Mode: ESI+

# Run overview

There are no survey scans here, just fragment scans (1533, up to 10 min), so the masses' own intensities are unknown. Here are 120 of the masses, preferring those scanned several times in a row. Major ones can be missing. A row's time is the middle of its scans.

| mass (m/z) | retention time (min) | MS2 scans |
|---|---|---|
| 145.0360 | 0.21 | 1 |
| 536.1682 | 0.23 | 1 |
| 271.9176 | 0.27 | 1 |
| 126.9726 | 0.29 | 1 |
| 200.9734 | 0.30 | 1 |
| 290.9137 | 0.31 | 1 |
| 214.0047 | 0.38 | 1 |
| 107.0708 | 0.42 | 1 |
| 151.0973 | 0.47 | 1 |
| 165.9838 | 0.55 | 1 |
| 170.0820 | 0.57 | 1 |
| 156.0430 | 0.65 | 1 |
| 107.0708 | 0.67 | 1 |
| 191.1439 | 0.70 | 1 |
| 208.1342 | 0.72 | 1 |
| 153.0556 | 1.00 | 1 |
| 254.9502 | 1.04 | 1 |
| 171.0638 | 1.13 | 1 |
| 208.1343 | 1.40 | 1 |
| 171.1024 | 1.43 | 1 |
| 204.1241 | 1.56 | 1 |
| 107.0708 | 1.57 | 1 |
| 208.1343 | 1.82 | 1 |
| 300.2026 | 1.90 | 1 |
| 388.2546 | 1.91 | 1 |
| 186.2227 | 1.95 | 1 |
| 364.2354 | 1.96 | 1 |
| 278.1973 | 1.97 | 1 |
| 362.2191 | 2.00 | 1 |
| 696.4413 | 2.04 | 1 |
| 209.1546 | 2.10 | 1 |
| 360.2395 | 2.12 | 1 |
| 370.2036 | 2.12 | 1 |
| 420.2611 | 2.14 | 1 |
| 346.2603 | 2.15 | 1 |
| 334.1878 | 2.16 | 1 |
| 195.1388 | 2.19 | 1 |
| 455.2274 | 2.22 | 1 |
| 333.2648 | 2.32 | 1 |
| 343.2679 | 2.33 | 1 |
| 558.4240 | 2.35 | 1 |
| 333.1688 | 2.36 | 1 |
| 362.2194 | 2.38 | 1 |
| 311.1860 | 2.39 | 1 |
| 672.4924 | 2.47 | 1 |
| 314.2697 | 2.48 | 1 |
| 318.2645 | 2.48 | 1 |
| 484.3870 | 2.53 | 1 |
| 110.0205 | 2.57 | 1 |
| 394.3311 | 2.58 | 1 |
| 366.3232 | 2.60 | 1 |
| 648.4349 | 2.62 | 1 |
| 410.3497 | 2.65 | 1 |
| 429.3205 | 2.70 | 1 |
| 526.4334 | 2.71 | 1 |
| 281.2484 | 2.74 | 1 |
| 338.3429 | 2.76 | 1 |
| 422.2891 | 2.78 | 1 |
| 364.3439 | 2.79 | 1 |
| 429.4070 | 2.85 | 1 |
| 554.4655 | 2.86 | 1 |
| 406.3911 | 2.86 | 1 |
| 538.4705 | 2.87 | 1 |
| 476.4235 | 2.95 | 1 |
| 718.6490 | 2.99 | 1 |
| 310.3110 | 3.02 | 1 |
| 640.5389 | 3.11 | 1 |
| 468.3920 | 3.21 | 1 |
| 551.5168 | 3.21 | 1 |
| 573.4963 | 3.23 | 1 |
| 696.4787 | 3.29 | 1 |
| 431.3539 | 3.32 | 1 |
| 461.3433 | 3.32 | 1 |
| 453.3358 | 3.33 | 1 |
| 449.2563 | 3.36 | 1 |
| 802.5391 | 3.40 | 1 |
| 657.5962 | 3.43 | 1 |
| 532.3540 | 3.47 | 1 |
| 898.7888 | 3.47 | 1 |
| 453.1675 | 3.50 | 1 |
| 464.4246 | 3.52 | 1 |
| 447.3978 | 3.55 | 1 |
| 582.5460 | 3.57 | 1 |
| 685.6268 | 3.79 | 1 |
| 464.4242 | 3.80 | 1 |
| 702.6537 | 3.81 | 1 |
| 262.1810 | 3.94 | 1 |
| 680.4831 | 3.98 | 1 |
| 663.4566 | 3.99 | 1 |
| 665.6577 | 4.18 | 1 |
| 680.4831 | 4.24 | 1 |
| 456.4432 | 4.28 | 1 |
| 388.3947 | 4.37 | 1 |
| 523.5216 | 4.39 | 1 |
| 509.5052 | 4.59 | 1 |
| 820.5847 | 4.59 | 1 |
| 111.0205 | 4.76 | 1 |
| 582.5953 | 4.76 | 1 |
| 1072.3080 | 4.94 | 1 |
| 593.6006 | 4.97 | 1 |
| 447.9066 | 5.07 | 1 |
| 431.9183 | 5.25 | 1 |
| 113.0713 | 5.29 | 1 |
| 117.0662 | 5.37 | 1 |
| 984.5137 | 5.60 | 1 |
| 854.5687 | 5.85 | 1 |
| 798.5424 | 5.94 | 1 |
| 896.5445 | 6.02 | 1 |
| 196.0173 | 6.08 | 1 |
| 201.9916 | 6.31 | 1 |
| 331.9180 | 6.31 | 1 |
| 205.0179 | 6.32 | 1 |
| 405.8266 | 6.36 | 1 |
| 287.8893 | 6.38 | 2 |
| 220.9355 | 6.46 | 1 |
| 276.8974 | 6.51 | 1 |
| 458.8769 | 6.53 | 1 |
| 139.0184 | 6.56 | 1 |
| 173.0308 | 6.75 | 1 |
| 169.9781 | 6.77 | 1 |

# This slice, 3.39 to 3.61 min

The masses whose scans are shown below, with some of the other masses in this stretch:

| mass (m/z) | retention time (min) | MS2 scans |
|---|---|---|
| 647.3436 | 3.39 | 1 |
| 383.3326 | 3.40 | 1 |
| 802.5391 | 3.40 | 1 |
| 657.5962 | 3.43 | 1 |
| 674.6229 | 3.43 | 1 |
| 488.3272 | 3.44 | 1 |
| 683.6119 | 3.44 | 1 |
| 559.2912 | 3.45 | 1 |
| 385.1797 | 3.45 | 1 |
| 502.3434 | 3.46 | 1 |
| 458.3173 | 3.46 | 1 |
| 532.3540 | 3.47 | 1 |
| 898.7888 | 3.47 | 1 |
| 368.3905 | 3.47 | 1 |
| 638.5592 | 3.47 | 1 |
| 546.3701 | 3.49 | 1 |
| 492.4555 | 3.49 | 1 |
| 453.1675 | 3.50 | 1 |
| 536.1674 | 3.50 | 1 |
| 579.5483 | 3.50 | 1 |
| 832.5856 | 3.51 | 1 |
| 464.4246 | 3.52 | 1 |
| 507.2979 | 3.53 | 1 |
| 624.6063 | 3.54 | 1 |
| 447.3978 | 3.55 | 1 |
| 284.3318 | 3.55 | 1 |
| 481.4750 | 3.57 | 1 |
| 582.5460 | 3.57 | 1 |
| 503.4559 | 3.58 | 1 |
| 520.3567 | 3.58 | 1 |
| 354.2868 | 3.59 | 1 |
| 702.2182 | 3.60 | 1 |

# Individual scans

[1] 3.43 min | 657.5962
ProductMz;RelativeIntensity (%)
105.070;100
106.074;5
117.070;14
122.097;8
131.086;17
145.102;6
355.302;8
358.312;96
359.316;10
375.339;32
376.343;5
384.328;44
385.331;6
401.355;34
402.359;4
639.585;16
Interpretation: Tentative composition C42H77N2O3+.
Annotated peaks:
639.585 C42H75N2O2+
401.355 C26H45N2O+
384.328 C26H42NO+
375.339 C24H43N2O+
358.312 C24H40NO+
355.302 C25H39O+
145.102 C11H13+
131.086 C10H11+
122.097 C8H12N+
117.070 C9H9+
105.070 C8H9+

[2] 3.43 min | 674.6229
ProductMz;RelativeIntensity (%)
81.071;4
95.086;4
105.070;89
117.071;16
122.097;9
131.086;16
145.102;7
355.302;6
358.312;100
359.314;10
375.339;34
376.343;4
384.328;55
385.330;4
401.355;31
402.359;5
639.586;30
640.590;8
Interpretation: Neutral losses: H2O + NH3 to 639.586. Fragments with one fitting formula: 145.102 C11H13+, 131.086 C10H11+, 122.097 C8H12N+, 117.071 C9H9+, 105.070 C8H9+.

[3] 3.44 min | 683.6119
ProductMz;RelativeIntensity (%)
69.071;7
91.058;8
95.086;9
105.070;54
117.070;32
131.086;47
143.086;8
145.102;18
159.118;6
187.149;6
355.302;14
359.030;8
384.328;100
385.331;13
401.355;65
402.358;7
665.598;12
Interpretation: Candidate ion formulas, none certain: C44H79N2O3+, score 0.82. The first would be C44H78N2O3 as [M+H]+. Assuming C44H79N2O3+: fragment formulas: 401.355 C26H45N2O+, 384.328 C26H42NO+, 355.302 C25H39O+, 187.149 C14H19+, 159.118 C12H15+, 145.102 C11H13+, 143.086 C11H11+, 131.086 C10H11+, 117.070 C9H9+, 105.070 C8H9+, 95.086 C7H11+, 69.071 C5H9+.

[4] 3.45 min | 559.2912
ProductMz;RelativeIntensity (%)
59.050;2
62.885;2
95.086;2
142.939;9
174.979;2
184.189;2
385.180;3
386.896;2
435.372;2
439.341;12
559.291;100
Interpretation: Fragments with one fitting formula: 95.086 C7H11+, 59.050 C3H7O+.

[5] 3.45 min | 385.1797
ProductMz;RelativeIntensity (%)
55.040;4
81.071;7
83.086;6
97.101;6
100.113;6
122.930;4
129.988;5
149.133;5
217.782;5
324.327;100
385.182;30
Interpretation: Fragments with one fitting formula: 100.113 C6H14N+, 97.101 C7H13+, 83.086 C6H11+, 81.071 C6H9+.

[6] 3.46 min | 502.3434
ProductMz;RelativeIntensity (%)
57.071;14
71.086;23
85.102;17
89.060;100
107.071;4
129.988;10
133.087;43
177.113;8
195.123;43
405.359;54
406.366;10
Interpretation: Tentatively CCCCCCCCCCCCCCCOCCOCCOCCOCCOS(=O)(=O)O or a related isomer (C23H48O8S, [M+NH4]+). Class: Organic sulfuric acids and derivatives.
Annotated peaks:
405.359 C23H49O5+
195.123 C8H19O5+
177.113 C8H17O4+
133.087 C6H13O3+
107.071 C4H11O3+
89.060 C4H9O2+
85.102 C6H13+
71.086 C5H11+
57.071 C4H9+

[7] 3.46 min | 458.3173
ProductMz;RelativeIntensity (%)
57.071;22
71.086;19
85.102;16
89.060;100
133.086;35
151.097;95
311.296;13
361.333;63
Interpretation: Tentatively 2-[2-(2-pentadecoxyethoxy)ethoxy]ethyl hydrogen sulfate, CCCCCCCCCCCCCCCOCCOCCOCCOS(=O)(=O)O or a related isomer (C21H44O7S, [M+NH4]+). Class: Organic sulfuric acids and derivatives.
Annotated peaks:
361.333 C21H45O4+
311.296 C20H39O2+
151.097 C6H15O4+
133.086 C6H13O3+
89.060 C4H9O2+
85.102 C6H13+
71.086 C5H11+
57.071 C4H9+

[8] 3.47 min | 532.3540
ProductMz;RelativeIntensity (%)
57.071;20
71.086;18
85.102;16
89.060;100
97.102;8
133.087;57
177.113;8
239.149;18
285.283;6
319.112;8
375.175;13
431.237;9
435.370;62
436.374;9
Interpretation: Tentatively CCCCCCCCCCCCCCOCCOCCOCCOCCOCCOS(=O)(=O)O or a related isomer (C24H50O9S, [M+NH4]+).
Annotated peaks:
435.370 C24H51O6+
239.149 C10H23O6+
177.113 C8H17O4+
133.087 C6H13O3+
97.102 C7H13+
89.060 C4H9O2+
85.102 C6H13+
71.086 C5H11+
57.071 C4H9+

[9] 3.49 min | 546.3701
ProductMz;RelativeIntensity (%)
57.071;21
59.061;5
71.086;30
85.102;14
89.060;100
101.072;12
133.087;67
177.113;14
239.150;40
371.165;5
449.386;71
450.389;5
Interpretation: Likely CCCCCCCCCCCCCCCOCCOCCOCCOCCOCCOS(=O)(=O)O or a close isomer (C25H52O9S, [M+NH4]+). Class: Organic sulfuric acids and derivatives.
Annotated peaks:
449.386 C25H53O6+
239.150 C10H23O6+
177.113 C8H17O4+
133.087 C6H13O3+
89.060 C4H9O2+
85.102 C6H13+
71.086 C5H11+
57.071 C4H9+

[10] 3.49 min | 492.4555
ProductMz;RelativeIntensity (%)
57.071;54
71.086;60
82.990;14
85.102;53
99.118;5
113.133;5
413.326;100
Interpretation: Fragments with one fitting formula: 113.133 C8H17+, 99.118 C7H15+, 85.102 C6H13+, 71.086 C5H11+, 57.071 C4H9+.

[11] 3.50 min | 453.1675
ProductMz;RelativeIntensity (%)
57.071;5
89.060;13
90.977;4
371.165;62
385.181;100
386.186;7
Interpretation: Candidate ion formulas, none certain: C20H31NaO8P+, score 0.26. Fragments with one fitting formula: 89.060 C4H9O2+.

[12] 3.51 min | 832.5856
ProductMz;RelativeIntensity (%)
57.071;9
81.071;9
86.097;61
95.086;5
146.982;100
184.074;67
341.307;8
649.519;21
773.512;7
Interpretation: Likely formula C46H84NO8P ([M+Na]+, ion C46H84NNaO8P+). Class: Glycerophospholipids.
Annotated peaks:
773.512 C43H75NaO8P+
341.307 C21H41O3+
146.982 C2H5NaO4P+
95.086 C7H11+
86.097 C5H12N+
81.071 C6H9+
57.071 C4H9+

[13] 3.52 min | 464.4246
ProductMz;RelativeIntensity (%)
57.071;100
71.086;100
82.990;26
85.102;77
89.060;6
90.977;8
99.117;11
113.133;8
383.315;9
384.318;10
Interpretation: Tentative composition C26H59NO3P+. Another ion of the same compound would help confirm this.
Annotated peaks:
113.133 C8H17+
99.117 C7H15+
85.102 C6H13+
82.990 H4O3P+
71.086 C5H11+
57.071 C4H9+

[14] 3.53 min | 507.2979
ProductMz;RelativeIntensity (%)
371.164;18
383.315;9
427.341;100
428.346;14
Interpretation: Comes out with scan 6, and together they fit one molecule, C23H48O8S, as [M+NH4]+ there and [M+Na]+ here. Tentatively CCCCCCCCCCCCCCCOCCOCCOCCOCCOS(=O)(=O)O or a related isomer (C23H48O8S, [M+Na]+).
Annotated peaks:
427.341 C23H48NaO5+
383.315 C21H44NaO4+

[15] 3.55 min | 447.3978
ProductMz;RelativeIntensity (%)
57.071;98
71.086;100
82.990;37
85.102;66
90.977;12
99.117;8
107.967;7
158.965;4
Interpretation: Likely formula C26H55O3P ([M+H]+, ion C26H56O3P+).
Annotated peaks:
99.117 C7H15+
85.102 C6H13+
82.990 H4O3P+
71.086 C5H11+
57.071 C4H9+

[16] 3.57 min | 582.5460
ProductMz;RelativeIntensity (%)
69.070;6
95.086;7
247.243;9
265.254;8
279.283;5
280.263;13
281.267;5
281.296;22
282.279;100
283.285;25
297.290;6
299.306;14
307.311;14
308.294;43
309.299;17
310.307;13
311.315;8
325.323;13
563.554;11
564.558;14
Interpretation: Fragments with one fitting formula: 95.086 C7H11+, 69.070 C5H9+.

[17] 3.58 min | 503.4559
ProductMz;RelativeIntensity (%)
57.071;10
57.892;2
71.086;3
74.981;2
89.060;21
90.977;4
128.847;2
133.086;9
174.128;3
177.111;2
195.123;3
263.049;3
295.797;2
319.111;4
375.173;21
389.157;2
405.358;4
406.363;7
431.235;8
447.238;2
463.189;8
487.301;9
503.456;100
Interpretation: Ion formula C30H60N2NaO2+; adduct and structure open. Another ion of the same compound would help confirm this.

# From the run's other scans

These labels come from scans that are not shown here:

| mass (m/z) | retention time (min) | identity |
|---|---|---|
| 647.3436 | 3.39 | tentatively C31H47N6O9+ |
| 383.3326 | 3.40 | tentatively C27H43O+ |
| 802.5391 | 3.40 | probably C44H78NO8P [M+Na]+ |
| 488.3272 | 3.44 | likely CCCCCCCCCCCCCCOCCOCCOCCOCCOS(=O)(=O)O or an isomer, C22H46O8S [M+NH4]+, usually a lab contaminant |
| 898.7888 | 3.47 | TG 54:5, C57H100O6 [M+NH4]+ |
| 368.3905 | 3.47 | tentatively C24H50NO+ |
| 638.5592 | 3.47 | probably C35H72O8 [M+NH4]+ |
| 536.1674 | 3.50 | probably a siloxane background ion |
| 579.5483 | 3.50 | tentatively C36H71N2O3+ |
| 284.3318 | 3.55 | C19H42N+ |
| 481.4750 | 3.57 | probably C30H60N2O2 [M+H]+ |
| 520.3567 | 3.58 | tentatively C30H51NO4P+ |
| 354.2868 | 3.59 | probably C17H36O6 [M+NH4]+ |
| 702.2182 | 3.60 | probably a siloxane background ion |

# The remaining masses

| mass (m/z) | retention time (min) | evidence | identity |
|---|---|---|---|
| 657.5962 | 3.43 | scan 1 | tentatively C42H77N2O3+ |
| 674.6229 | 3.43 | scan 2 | unknown |
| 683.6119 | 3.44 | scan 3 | unknown |
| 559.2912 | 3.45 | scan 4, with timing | probably [M+2Na-H]+ of the molecule that gives 532.3540 (tentatively CCCCCCCCCCCCCCOCCOCCOCCOCCOCCOS(=O)(=O)O or an isomer), usually a lab contaminant |
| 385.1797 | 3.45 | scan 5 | unknown |
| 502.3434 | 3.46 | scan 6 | tentatively CCCCCCCCCCCCCCCOCCOCCOCCOCCOS(=O)(=O)O or an isomer, C23H48O8S [M+NH4]+, usually a lab contaminant |
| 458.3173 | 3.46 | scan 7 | tentatively 2-[2-(2-pentadecoxyethoxy)ethoxy]ethyl hydrogen sulfate or an isomer, C21H44O7S [M+NH4]+, usually a lab contaminant |
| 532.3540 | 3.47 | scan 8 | tentatively CCCCCCCCCCCCCCOCCOCCOCCOCCOCCOS(=O)(=O)O or an isomer, C24H50O9S [M+NH4]+, usually a lab contaminant |
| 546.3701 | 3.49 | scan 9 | likely CCCCCCCCCCCCCCCOCCOCCOCCOCCOCCOS(=O)(=O)O or an isomer, C25H52O9S [M+NH4]+, usually a lab contaminant |
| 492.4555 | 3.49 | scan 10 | unknown |
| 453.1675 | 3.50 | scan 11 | unknown |
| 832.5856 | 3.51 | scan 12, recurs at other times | probably C46H84NO8P [M+Na]+ (perhaps background, or a peak's tail) |
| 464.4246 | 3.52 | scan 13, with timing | probably [M+NH4]+ of the molecule that gives 447.3978 (C26H55O3P) |
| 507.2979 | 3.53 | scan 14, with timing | probably [M+Na]+ of the molecule that gives 502.3434 (tentatively CCCCCCCCCCCCCCCOCCOCCOCCOCCOS(=O)(=O)O or an isomer), usually a lab contaminant |
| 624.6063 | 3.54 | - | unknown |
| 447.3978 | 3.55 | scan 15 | probably C26H55O3P [M+H]+ |
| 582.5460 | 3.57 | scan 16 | unknown |
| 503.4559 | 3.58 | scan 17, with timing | probably [M+Na]+ of the molecule that gives 481.4750 (C30H60N2O2) |

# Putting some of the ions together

- At 3.46 min, 2 masses probably come from one molecule, tentatively CCCCCCCCCCCCCCCOCCOCCOCCOCCOS(=O)(=O)O or an isomer (C23H48O8S), usually a lab contaminant: 502.3434 [M+NH4]+ and 507.2979 [M+Na]+.
- At 3.47 min, 2 masses probably come from one molecule, tentatively CCCCCCCCCCCCCCOCCOCCOCCOCCOCCOS(=O)(=O)O or an isomer (C24H50O9S), usually a lab contaminant: 532.3540 [M+NH4]+ and 559.2912 [M+2Na-H]+.
- At 3.55 min, 2 masses probably come from one molecule, C26H55O3P: 447.3978 [M+H]+ and 464.4246 [M+NH4]+.
- At 3.57 min, 2 masses probably come from one molecule, C30H60N2O2: 481.4750 [M+H]+ and 503.4559 [M+Na]+.